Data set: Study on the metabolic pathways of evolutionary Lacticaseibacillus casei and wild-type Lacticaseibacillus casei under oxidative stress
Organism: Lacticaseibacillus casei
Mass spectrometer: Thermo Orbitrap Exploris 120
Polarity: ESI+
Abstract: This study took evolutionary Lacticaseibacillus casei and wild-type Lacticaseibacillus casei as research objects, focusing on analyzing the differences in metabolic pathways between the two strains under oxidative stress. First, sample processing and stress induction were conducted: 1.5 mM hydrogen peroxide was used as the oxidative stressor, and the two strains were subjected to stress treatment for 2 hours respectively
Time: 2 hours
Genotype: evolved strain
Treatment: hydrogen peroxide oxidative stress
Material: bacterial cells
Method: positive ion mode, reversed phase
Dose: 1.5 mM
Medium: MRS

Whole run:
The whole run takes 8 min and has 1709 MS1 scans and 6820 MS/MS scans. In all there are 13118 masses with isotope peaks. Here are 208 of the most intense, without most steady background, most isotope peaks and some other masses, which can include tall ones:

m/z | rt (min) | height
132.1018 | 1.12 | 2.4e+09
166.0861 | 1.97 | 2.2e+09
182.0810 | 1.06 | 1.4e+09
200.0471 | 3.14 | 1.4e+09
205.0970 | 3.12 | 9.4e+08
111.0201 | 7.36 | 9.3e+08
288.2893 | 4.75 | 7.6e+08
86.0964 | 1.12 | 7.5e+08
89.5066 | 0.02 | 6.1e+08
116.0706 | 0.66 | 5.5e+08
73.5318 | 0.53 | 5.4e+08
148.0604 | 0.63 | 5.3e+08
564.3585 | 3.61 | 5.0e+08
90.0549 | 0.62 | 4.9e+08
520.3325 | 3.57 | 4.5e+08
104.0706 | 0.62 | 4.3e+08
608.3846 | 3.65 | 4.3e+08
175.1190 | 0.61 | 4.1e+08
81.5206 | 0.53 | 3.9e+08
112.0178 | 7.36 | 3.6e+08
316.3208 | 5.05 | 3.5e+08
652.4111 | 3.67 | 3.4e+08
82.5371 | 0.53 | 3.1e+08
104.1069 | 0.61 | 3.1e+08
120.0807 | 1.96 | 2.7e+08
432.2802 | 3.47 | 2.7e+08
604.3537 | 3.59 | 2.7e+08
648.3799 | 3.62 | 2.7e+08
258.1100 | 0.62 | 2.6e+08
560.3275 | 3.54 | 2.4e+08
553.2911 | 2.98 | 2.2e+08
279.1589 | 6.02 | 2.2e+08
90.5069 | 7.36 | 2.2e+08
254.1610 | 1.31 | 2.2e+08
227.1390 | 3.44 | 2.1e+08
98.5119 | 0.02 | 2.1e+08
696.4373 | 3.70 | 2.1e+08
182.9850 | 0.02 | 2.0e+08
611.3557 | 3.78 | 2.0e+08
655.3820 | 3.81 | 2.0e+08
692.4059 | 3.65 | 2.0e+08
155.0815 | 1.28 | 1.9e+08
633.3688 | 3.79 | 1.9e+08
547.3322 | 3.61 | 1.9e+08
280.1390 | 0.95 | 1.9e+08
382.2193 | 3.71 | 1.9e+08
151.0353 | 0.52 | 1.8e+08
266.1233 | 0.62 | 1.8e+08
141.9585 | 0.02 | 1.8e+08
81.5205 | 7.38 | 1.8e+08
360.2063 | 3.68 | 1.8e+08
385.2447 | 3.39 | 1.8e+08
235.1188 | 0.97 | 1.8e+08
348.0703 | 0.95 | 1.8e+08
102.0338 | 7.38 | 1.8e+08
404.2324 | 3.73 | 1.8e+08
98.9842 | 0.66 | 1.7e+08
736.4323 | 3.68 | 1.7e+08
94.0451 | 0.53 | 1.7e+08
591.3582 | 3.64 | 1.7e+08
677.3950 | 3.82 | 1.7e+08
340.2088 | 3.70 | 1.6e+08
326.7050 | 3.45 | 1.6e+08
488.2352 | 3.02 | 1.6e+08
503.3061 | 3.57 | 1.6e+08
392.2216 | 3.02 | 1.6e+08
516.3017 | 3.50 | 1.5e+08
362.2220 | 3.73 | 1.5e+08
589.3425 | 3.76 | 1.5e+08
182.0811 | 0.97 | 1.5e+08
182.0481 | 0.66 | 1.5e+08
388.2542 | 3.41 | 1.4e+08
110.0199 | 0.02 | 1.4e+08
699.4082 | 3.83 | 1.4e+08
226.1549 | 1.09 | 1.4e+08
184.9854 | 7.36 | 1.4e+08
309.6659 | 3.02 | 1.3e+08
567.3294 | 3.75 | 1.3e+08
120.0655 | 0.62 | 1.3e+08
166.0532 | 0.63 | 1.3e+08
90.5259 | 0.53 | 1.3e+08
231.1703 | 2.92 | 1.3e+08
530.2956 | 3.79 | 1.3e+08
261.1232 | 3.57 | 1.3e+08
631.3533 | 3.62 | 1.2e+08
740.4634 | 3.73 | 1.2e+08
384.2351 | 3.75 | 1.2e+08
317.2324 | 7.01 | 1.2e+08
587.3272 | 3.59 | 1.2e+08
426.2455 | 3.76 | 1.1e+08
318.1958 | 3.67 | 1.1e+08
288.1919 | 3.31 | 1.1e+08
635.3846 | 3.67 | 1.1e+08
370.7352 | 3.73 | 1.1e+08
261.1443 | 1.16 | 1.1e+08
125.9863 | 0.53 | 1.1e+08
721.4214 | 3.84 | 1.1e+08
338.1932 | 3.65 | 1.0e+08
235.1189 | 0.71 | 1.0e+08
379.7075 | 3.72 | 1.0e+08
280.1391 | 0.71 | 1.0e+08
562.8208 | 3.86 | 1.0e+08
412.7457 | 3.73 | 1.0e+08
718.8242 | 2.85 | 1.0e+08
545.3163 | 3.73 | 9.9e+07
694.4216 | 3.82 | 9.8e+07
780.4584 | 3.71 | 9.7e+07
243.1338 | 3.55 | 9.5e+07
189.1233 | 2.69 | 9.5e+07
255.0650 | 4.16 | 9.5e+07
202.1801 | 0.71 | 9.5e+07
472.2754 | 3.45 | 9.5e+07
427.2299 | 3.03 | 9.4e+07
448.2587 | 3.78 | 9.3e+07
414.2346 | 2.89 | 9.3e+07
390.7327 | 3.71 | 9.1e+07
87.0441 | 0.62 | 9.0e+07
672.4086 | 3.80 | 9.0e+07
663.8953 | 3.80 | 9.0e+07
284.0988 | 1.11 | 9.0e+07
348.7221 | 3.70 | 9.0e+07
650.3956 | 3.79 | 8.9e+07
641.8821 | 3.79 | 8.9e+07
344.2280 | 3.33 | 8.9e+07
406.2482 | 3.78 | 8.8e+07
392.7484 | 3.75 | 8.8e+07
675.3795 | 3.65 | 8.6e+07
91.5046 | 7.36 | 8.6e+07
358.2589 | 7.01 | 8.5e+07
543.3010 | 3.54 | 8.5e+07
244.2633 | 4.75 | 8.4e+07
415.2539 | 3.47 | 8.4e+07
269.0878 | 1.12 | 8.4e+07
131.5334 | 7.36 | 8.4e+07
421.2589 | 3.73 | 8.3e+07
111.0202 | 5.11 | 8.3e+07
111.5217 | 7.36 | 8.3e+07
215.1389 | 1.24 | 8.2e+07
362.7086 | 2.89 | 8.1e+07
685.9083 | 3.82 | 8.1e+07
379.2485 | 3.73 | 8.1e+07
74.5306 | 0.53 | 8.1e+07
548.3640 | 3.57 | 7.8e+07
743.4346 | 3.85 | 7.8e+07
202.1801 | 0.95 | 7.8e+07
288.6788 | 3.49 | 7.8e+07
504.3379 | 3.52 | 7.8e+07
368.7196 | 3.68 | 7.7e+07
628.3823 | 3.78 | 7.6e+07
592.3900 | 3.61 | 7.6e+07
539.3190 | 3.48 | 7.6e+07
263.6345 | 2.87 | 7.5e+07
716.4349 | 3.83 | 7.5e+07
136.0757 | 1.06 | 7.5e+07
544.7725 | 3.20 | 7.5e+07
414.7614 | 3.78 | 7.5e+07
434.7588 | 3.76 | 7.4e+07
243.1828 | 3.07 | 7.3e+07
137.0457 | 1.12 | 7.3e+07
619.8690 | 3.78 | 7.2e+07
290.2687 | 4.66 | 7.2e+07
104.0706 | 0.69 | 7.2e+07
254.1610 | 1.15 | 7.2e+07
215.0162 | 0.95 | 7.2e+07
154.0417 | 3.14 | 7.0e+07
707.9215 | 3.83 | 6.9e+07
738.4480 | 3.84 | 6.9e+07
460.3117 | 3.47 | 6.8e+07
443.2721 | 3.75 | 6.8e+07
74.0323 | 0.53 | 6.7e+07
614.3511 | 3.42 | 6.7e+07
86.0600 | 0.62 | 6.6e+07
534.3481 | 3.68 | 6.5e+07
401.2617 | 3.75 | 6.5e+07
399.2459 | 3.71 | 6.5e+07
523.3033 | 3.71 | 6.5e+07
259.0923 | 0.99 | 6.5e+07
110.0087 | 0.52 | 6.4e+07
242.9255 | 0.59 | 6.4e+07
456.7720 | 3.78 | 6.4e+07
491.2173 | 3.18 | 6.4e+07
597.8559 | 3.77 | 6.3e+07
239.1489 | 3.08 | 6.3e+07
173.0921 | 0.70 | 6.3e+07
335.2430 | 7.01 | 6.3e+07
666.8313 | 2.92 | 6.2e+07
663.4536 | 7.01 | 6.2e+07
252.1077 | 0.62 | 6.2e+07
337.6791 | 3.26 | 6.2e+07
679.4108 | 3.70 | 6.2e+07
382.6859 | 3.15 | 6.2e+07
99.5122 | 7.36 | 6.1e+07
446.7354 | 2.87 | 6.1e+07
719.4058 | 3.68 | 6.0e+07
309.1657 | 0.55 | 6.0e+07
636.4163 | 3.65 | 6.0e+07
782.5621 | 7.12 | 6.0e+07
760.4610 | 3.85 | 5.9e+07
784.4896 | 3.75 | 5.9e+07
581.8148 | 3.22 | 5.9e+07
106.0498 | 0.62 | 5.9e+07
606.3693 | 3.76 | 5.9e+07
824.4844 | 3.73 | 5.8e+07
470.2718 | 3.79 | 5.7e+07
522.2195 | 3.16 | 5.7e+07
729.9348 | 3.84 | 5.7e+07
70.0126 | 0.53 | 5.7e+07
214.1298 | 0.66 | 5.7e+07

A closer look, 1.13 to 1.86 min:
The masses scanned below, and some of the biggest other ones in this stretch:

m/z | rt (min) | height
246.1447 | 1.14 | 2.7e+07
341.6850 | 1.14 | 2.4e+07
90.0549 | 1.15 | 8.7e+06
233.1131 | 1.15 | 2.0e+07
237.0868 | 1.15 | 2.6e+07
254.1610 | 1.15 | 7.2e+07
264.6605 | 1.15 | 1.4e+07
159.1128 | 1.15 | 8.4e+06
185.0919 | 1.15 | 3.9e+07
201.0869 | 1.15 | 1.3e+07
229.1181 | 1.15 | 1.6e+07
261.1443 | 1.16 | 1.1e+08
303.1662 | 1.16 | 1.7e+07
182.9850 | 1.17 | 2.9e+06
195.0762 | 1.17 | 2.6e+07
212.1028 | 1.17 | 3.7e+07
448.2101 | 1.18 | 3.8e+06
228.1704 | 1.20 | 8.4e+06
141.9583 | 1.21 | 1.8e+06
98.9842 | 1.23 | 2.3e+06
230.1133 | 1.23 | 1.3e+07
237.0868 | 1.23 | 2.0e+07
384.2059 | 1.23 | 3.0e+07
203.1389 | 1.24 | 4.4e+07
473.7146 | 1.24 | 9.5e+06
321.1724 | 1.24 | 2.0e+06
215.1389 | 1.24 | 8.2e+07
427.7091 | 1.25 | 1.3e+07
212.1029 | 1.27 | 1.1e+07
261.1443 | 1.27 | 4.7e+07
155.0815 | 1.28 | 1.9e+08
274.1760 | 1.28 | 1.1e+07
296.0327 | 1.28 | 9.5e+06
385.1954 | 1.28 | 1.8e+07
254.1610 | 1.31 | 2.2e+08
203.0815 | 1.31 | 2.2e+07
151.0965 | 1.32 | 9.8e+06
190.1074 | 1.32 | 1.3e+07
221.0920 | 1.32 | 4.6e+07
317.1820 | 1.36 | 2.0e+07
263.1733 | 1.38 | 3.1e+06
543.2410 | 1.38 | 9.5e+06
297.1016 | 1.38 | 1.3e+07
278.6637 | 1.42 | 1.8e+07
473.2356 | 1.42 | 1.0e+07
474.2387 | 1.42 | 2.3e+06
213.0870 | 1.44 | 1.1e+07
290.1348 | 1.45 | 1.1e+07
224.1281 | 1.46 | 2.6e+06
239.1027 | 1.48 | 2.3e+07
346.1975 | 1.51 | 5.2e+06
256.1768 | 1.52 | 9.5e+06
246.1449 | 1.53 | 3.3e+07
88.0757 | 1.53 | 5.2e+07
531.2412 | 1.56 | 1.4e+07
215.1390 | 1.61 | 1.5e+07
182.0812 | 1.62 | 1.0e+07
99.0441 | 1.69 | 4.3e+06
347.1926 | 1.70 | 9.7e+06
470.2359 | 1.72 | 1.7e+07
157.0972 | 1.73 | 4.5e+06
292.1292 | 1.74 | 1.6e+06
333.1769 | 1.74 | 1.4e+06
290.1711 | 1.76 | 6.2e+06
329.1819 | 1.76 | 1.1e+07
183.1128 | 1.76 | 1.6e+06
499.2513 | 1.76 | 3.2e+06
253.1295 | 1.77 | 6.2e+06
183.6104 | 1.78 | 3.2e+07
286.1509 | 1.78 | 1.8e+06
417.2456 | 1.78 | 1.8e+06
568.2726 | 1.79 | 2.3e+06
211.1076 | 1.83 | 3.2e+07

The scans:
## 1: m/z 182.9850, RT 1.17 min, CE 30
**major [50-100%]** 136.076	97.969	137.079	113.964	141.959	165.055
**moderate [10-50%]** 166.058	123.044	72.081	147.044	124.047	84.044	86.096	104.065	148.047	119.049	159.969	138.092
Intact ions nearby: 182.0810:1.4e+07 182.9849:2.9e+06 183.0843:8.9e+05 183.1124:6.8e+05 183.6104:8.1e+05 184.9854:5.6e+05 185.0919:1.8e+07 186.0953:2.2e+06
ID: Formula: undetermined. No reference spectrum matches.

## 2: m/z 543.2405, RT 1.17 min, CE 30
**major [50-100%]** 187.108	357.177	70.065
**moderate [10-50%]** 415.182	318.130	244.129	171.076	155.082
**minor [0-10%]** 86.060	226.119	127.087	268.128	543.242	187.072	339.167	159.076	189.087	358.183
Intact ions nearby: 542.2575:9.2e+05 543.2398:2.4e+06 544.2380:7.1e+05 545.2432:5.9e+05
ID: Likely formula C22H34N6O10 ([M+H]+, ion C22H35N6O10+). Estimated probability 0.88.
Peak assignments: 543.242 C22H35N6O10+ precursor; 415.182 C17H27N4O8+; 357.177 C15H25N4O6+; 318.130 C12H20N3O7+; 268.128 C12H18N3O4+; 244.129 C10H18N3O4+; 226.119 C10H16N3O3+; 187.108 C8H15N2O3+; 171.076 C7H11N2O3+; 155.082 C7H11N2O2+; 127.087 C6H11N2O+; 86.060 C4H8NO+; 70.065 C4H8N+
Chance of each structure for C22H34N6O10 [M+H]+: CC(NC(=O)C1CCCN1C(=O)CNC(=O)C1CC(O)CN1C(=O)C(CCC(=O)O)NC(=O)CN)C(=O)O (in silico), p=19%; none of these, p=81%

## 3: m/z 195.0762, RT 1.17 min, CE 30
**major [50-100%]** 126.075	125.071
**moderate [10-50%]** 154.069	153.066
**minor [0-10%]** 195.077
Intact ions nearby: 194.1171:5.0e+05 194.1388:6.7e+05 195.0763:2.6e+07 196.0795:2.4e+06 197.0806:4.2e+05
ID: Composition C9H11N2O3+; not identified further. This ion alone may not settle the call. Much of the strong signal is not assigned to this ion.

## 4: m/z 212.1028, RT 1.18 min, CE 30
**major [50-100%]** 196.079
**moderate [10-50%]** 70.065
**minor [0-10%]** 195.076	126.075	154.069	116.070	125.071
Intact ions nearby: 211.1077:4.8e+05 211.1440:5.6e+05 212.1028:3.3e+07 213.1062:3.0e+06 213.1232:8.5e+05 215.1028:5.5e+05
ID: Ion formula probably C9H14N3O3+. Much of the strong signal is not assigned to this ion.

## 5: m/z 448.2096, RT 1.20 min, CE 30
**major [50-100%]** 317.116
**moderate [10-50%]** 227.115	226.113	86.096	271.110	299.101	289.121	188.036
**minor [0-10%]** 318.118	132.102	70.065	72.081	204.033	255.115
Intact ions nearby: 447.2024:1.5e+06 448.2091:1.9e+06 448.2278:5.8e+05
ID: Fragments with one fitting formula: 132.102 C6H14NO2+, 86.096 C5H12N+, 70.065 C4H8N+. Formula: undetermined. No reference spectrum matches.

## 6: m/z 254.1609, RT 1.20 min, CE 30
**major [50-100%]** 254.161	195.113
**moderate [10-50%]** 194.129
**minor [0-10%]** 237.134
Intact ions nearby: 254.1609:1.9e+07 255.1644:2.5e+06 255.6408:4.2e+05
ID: [M+H]+ of C11H19N5O2; a weak lead is Verpacamide A, NC(N)=NCCCC1NC(=O)C2CCCN2C1=O or something close to it. Estimated probability 0.60. Class: Carboxylic acids and derivatives.
Peak assignments: 254.161 C11H20N5O2+ precursor; 237.134 C11H17N4O2+ (NH3 lost); 195.113 C10H15N2O2+ (CH5N3 lost); 194.129 C10H16N3O+ (CH4N2O lost)

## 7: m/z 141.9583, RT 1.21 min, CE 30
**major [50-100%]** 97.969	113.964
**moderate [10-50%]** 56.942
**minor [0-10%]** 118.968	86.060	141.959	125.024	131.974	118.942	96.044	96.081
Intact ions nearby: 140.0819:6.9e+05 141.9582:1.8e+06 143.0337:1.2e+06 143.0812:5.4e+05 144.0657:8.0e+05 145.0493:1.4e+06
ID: Likely inorganic or metal-containing ion. Estimated probability 0.80.

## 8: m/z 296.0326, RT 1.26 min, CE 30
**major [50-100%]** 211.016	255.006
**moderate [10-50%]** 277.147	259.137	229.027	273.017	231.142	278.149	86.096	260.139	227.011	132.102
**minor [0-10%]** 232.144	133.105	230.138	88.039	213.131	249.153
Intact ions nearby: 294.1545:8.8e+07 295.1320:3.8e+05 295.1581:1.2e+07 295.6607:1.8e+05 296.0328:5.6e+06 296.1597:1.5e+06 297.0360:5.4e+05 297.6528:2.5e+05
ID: Fragments with one fitting formula: 88.039 C3H6NO2+, 86.096 C5H12N+. Formula: undetermined. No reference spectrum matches.

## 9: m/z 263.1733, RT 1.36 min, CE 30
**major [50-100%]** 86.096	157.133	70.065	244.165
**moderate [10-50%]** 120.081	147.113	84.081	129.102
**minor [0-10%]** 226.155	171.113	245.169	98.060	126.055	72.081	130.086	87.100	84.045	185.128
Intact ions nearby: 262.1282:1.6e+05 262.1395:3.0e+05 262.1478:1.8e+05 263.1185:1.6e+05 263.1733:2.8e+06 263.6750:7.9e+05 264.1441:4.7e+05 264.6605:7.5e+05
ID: Fragments with one fitting formula: 157.133 C8H17N2O+, 147.113 C6H15N2O2+, 129.102 C6H13N2O+, 86.096 C5H12N+, 84.081 C5H10N+, 70.065 C4H8N+. Formula: undetermined. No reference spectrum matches.

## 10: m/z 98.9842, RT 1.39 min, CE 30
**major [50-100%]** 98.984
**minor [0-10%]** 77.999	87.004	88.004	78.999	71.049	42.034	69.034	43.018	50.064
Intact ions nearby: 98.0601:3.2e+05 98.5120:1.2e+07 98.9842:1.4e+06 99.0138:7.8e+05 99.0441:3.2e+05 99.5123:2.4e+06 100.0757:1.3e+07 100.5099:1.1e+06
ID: Formula: undetermined. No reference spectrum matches. The spectrum may be mixed.

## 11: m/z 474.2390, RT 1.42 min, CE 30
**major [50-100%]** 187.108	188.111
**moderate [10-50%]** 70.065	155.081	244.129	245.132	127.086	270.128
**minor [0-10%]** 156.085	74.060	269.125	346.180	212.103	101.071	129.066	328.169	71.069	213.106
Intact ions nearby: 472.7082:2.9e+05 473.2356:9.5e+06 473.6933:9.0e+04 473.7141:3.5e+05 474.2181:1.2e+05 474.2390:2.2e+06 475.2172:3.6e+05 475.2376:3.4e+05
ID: Likely formula C19H32N6O8 ([M+H]+, ion C19H33N6O8+). Estimated probability 0.84. Class: Polypeptides. What was isolated is the M+1 isotope of that ion.

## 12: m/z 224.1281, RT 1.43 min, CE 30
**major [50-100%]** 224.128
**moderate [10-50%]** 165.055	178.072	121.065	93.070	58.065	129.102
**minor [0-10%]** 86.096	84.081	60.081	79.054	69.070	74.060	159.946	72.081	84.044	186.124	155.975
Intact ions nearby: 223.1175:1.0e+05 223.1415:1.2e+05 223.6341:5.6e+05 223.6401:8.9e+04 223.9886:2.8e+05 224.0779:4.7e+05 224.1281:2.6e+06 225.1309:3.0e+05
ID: Composition C12H18NO3+; not identified further. A better scan would help confirm this. Estimated probability 0.97.
Peak assignments: 224.128 C12H18NO3+ precursor; 165.055 C9H9O3+ (C3H9N lost); 121.065 C8H9O+; 93.070 C7H9+; 86.096 C5H12N+; 84.081 C5H10N+; 84.044 C4H6NO+; 79.054 C6H7+; 74.060 C3H8NO+; 72.081 C4H10N+; 69.070 C5H9+; 60.081 C3H10N+; 58.065 C3H8N+

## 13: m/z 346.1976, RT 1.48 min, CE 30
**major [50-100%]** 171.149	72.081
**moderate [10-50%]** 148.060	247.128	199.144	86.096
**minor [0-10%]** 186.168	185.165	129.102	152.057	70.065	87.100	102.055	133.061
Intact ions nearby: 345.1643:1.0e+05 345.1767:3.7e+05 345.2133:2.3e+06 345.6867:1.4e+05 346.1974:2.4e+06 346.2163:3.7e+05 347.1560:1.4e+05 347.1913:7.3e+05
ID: [M+H]+ of C15H27N3O6; a weak lead is Val-Val-Glu, CC(C)C(N)C(=O)NC(C(=O)NC(CCC(=O)O)C(=O)O)C(C)C or something close to it. Estimated probability 0.64. Class: Polypeptides.
Peak assignments: 247.128 C10H19N2O5+ (C5H9NO lost); 199.144 C10H19N2O2+; 185.165 C10H21N2O+; 171.149 C9H19N2O+; 148.060 C5H10NO4+; 129.102 C6H13N2O+; 86.096 C5H12N+; 72.081 C4H10N+

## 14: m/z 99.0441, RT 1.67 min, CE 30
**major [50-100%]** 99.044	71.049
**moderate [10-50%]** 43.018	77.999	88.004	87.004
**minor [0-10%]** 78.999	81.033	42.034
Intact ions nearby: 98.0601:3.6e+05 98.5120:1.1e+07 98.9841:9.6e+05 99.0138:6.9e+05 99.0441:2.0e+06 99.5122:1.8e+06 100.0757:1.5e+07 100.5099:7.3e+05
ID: Composition C5H7O2+; not identified further. Estimated probability 0.97.
Peak assignments: 99.044 C5H7O2+ precursor; 81.033 C5H5O+ (H2O lost); 71.049 C4H7O+ (CO lost); 43.018 C2H3O+ (C3H4O lost)

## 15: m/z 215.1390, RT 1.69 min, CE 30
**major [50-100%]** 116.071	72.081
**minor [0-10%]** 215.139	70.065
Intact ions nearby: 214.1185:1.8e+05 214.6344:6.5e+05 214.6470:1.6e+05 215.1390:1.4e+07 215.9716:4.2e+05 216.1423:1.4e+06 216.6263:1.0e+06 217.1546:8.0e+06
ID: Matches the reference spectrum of Valylproline. Formula C10H18N2O3, ion [M+H]+, structure CC(C)C(N)C(=O)N1CCCC1C(=O)O.
Peak assignments: 215.139 C10H19N2O3+ precursor; 116.071 C5H10NO2+ (C5H9NO lost); 72.081 C4H10N+ valine immonium; 70.065 C4H8N+ pyrrolinium (proline/pyrrolidine immonium)

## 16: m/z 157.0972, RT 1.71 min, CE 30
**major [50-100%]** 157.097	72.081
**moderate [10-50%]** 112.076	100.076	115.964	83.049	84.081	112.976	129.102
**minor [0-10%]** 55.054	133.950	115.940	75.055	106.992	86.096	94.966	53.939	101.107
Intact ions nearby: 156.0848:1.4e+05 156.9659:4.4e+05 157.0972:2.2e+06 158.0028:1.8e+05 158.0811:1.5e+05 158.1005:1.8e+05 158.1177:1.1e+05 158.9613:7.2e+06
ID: Likely formula C7H12N2O2 ([M+H]+, ion C7H13N2O2+). Estimated probability 0.96.
Peak assignments: 157.097 C7H13N2O2+ precursor; 129.102 C6H13N2O+ (CO lost); 112.076 C6H10NO+ (CH3NO lost); 101.107 C5H13N2+ (C2O2 lost); 100.076 C5H10NO+ (C2H3NO lost); 86.096 C5H12N+ (C2HNO2 lost); 84.081 C5H10N+ (C2H3NO2 lost); 83.049 C5H7O+ (C2H6N2O lost); 75.055 C2H7N2O+ (C5H6O lost); 72.081 C4H10N+ (C3H3NO2 lost); 55.054 C4H7+

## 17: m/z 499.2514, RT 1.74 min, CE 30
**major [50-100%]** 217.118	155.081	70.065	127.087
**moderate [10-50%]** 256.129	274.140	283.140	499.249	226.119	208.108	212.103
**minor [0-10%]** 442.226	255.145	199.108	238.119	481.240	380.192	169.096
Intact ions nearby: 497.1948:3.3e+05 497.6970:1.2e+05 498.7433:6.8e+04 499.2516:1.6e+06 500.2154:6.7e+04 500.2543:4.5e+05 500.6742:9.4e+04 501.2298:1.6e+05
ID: Likely formula C21H34N6O8 ([M+H]+, ion C21H35N6O8+). Estimated probability 0.99. Class: Polypeptides.
Peak assignments: 499.249 C21H35N6O8+ precursor; 481.240 C21H33N6O7+ (H2O lost); 380.192 C17H26N5O5+; 283.140 C12H19N4O4+; 274.140 C11H20N3O5+; 256.129 C11H18N3O4+; 255.145 C11H19N4O3+; 238.119 C11H16N3O3+; 226.119 C10H16N3O3+; 217.118 C9H17N2O4+; 212.103 C9H14N3O3+; 208.108 C10H14N3O2+; 199.108 C9H15N2O3+; 169.096 C8H13N2O2+; 155.081 C7H11N2O2+; 127.087 C6H11N2O+; 70.065 C4H8N+
Chance of each structure for C21H34N6O8 [M+H]+: CC(NC(=O)C1CCCN1C(=O)CN)C(=O)NCC(=O)N1CCCC1C(=O)NC(C(=O)O)C(C)O (in silico), p=11%; none of these, p=89%

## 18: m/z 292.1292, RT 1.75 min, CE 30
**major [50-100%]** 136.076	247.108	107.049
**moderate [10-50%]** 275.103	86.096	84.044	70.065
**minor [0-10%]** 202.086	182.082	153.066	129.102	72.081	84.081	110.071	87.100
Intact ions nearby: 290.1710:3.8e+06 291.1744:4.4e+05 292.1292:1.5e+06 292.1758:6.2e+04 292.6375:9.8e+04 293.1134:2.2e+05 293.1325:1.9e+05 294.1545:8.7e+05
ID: Composition C14H18N3O4+; not identified further. Estimated probability 1.00. Class: Carboxylic acids and derivatives.
Peak assignments: 275.103 C14H15N2O4+ (NH3 lost); 247.108 C13H15N2O3+ (CH3NO lost); 202.086 C12H12NO2+ (C2H6N2O2 lost); 153.066 C7H9N2O2+; 136.076 C8H10NO+; 129.102 C6H13N2O+; 107.049 C7H7O+; 86.096 C5H12N+; 84.081 C5H10N+; 84.044 C4H6NO+; 72.081 C4H10N+; 70.065 C4H8N+
Chance of each structure for C14H17N3O4 [M+H]+: NC(=O)CCC1NC(=O)C(Cc2ccc(O)cc2)NC1=O (in silico), p=12%; none of these, p=88%

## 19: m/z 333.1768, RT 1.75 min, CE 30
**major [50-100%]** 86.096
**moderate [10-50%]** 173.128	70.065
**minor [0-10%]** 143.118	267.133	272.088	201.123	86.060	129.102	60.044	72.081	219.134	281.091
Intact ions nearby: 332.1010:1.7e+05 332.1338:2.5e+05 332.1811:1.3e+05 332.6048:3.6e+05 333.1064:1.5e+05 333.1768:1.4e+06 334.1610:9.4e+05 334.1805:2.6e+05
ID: Likely formula C13H24N4O6 ([M+H]+, ion C13H25N4O6+). Estimated probability 0.89.
Peak assignments: 201.123 C9H17N2O3+; 173.128 C8H17N2O2+; 143.118 C7H15N2O+; 129.102 C6H13N2O+; 86.096 C5H12N+; 86.060 C4H8NO+; 70.065 C4H8N+

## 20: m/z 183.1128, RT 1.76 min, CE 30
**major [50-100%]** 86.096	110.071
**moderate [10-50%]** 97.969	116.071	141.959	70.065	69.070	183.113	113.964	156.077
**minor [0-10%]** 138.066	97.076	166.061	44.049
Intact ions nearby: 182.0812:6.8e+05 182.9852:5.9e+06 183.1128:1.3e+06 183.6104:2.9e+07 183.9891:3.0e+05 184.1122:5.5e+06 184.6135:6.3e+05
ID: Composition C9H15N2O2+; not identified further. This ion alone may not settle the call. Estimated probability 0.96.
Peak assignments: 183.113 C9H15N2O2+ precursor; 116.071 C5H10NO2+ (C4H5N lost); 97.076 C5H9N2+ (C4H6O2 lost); 86.096 C5H12N+ (C4H3NO2 lost); 70.065 C4H8N+; 69.070 C5H9+

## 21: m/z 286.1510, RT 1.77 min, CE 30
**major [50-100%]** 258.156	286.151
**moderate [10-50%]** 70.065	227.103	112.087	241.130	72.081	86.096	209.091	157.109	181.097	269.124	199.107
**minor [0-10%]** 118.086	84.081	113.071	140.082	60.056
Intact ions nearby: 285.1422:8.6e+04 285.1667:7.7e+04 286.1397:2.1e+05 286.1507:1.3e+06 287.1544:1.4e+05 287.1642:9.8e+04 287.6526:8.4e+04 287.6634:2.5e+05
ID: Likely formula C11H19N5O4 ([M+H]+, ion C11H20N5O4+). Estimated probability 0.81.
Peak assignments: 286.151 C11H20N5O4+ precursor; 269.124 C11H17N4O4+ (NH3 lost); 258.156 C10H20N5O3+ (CO lost); 241.130 C10H17N4O3+ (CH3NO lost); 227.103 C10H15N2O4+ (CH5N3 lost); 209.091 C10H13N2O3+ (CH7N3O lost); 199.107 C9H15N2O3+ (C2H5N3O lost); 181.097 C9H13N2O2+; 157.109 C6H13N4O+; 140.082 C6H10N3O+; 118.086 C5H12NO2+; 113.071 C5H9N2O+; 112.087 C5H10N3+; 86.096 C5H12N+; 84.081 C5H10N+; 72.081 C4H10N+; 70.065 C4H8N+
Chance of each structure for C11H19N5O4 [M+H]+: cyclo(L-arginyl-glutamyl), N=C(N)NCCCC1NC(=O)C(CCC(=O)O)NC1=O, p=41%; NC(N)=NCCCC(N)C(=O)OC(=O)C1CCC(=O)N1, p=3%; CC1OC(=O)C(CCCNC(=N)N)NC(=O)CNC1=O (in silico), p=3%; none of these, p=53%

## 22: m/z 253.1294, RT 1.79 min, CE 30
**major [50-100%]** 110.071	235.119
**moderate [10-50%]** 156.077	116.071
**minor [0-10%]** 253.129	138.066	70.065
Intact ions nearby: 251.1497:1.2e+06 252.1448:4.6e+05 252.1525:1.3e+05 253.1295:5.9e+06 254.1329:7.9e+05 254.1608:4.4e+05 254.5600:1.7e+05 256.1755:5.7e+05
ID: Composition C11H17N4O3+; not identified further. Estimated probability 1.00. Class: Carboxylic acids and derivatives.
Peak assignments: 253.129 C11H17N4O3+ precursor; 235.119 C11H15N4O2+ (H2O lost); 156.077 C6H10N3O2+ (C5H7NO lost); 138.066 C6H8N3O+; 116.071 C5H10NO2+; 110.071 C5H8N3+

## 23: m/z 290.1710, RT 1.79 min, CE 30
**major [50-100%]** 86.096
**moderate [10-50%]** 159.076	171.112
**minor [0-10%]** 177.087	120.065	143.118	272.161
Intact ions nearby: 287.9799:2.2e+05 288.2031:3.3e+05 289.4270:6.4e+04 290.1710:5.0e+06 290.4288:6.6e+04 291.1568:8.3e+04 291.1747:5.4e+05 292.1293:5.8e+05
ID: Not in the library, but it fragments like Leu-Glu (CC(C)CC(N)C(=O)NC(CCC(=O)O)C(=O)O) offset by +29.0265 = +CH3N. So [M+H]+ of C12H23N3O5. The scaffold is a hypothesis.
Peak assignments: 272.161 C12H22N3O4+ (H2O lost); 177.087 C6H13N2O4+; 171.112 C8H15N2O2+; 159.076 C6H11N2O3+; 143.118 C7H15N2O+; 86.096 C5H12N+

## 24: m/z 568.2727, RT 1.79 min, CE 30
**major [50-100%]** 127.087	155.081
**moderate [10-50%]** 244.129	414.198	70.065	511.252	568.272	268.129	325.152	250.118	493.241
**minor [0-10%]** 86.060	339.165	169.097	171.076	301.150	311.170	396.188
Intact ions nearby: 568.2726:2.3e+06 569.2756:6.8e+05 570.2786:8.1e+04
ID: Likely formula C24H37N7O9 ([M+H]+, ion C24H38N7O9+). Estimated probability 0.95. Class: Polypeptides.
Peak assignments: 568.272 C24H38N7O9+ precursor; 511.252 C22H35N6O8+ (C2H3NO lost); 493.241 C22H33N6O7+ (C2H5NO2 lost); 414.198 C17H28N5O7+; 339.165 C14H27O9+; 325.152 C16H23NO6+•; 268.129 C12H18N3O4+; 250.118 C12H16N3O3+; 244.129 C10H18N3O4+; 171.076 C7H11N2O3+; 169.097 C8H13N2O2+; 155.081 C7H11N2O2+; 127.087 C6H11N2O+; 86.060 C4H8NO+; 70.065 C4H8N+

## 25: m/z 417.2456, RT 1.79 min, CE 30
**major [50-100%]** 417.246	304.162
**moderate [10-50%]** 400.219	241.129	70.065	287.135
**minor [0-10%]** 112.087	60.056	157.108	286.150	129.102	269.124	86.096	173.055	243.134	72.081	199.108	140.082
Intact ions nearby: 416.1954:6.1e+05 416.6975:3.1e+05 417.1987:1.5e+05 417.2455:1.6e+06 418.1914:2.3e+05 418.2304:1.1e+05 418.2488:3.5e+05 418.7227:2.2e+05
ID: Likely formula C17H32N6O6 ([M+H]+, ion C17H33N6O6+). Estimated probability 0.99.
Peak assignments: 417.246 C17H33N6O6+ precursor; 400.219 C17H30N5O6+ (NH3 lost); 304.162 C11H22N5O5+; 287.135 C11H19N4O5+; 286.150 C11H20N5O4+; 269.124 C11H17N4O4+; 241.129 C10H17N4O3+; 199.108 C9H15N2O3+; 173.055 C6H9N2O4+; 157.108 C6H13N4O+; 140.082 C6H10N3O+; 129.102 C6H13N2O+; 112.087 C5H10N3+; 86.096 C5H12N+; 72.081 C4H10N+; 70.065 C4H8N+

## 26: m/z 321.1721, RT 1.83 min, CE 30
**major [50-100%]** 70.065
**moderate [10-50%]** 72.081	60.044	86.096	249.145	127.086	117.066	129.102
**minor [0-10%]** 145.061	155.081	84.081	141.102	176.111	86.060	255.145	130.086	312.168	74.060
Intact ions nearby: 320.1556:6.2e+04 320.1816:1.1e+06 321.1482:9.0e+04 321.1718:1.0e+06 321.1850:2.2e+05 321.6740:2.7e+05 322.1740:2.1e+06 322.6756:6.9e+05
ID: Fragments with one fitting formula: 141.102 C7H13N2O+, 129.102 C6H13N2O+, 127.086 C6H11N2O+, 117.066 C4H9N2O2+, 86.096 C5H12N+, 86.060 C4H8NO+, 84.081 C5H10N+, 74.060 C3H8NO+, 72.081 C4H10N+, 70.065 C4H8N+, 60.044 C2H6NO+. Formula: undetermined. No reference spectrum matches.

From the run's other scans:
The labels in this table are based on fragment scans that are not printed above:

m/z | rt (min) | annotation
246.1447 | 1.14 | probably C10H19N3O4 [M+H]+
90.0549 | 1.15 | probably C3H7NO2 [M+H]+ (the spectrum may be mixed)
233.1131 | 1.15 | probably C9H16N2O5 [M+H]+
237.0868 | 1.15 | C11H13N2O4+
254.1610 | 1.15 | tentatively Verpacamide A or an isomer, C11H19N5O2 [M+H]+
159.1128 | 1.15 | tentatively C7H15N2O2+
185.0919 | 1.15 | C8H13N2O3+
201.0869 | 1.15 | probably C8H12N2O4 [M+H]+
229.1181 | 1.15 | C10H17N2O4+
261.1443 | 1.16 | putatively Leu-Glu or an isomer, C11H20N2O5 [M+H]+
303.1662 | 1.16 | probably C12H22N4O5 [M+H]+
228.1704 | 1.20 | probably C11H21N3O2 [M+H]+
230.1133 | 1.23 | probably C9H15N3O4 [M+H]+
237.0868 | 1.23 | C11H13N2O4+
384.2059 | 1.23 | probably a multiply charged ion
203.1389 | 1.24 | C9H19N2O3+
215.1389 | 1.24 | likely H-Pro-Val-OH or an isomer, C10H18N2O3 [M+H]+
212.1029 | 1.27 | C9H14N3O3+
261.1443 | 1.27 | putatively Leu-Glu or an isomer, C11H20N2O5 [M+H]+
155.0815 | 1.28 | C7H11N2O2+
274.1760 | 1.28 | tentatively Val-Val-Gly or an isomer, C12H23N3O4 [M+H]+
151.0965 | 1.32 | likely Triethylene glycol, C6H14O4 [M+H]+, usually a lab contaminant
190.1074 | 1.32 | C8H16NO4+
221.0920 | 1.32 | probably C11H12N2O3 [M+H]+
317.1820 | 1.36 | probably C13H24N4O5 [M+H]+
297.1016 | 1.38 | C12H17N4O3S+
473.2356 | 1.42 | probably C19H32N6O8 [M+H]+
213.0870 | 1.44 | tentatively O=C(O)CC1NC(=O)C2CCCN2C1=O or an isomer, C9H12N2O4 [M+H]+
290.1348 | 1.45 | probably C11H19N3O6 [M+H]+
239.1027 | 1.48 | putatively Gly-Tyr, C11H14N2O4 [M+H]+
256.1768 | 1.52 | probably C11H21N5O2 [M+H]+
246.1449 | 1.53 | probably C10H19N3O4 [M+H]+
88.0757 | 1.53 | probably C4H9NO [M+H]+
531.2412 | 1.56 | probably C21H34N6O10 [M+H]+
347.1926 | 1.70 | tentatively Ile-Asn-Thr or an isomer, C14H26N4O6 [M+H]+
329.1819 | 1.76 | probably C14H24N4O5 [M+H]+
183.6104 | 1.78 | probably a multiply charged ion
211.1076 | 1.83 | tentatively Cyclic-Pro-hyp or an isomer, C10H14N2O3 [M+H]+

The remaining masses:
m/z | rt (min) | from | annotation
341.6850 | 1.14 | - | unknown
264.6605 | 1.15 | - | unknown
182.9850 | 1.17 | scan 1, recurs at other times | unknown (perhaps background, or a peak's tail)
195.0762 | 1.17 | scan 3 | probably C9H11N2O3+ (the spectrum may be mixed)
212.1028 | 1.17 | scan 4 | tentatively C9H14N3O3+ (the spectrum may be mixed)
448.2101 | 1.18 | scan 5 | unknown
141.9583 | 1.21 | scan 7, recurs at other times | probably an inorganic or metal-containing ion (perhaps background, or a peak's tail)
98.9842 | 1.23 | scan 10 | unknown
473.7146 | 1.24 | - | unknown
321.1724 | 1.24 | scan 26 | unknown
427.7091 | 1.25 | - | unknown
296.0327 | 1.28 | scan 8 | unknown
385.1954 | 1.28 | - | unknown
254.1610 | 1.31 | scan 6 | tentatively Verpacamide A or an isomer, C11H19N5O2 [M+H]+
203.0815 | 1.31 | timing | probably [M+H-H2O]+ of the molecule that gives 221.0920 (C11H12N2O3)
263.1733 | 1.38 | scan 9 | unknown
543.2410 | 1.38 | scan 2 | probably C22H34N6O10 [M+H]+
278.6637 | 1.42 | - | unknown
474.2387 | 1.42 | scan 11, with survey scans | probably an isotope peak of 473.2356
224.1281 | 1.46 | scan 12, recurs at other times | probably C12H18NO3+ (perhaps background, or a peak's tail)
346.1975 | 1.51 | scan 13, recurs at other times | tentatively Val-Val-Glu or an isomer, C15H27N3O6 [M+H]+ (perhaps background, or a peak's tail)
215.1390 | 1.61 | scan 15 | putatively Valylproline, C10H18N2O3 [M+H]+
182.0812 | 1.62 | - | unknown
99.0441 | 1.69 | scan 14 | C5H7O2+
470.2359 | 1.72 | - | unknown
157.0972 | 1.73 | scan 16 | probably C7H12N2O2 [M+H]+
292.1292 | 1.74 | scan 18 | C14H18N3O4+
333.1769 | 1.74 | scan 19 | probably C13H24N4O6 [M+H]+
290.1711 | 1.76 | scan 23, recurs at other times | probably C12H23N3O5 [M+H]+ (perhaps background, or a peak's tail)
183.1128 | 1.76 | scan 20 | probably C9H15N2O2+
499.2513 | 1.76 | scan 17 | probably C21H34N6O8 [M+H]+
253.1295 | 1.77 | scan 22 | C11H17N4O3+
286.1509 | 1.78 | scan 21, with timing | C11H20N5O4+, probably an in-source fragment of the molecule that gives 417.2456 (C17H32N6O6)
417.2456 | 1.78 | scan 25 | probably C17H32N6O6 [M+H]+
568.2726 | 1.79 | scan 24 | probably C24H37N7O9 [M+H]+

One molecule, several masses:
- At 1.32 min, 2 masses probably come from one molecule, C11H12N2O3: 221.0920 [M+H]+ and 203.0815 [M+H-H2O]+.
- At 1.78 min, 2 masses probably come from one molecule, C17H32N6O6: 417.2456 [M+H]+ and 286.1509 fragment.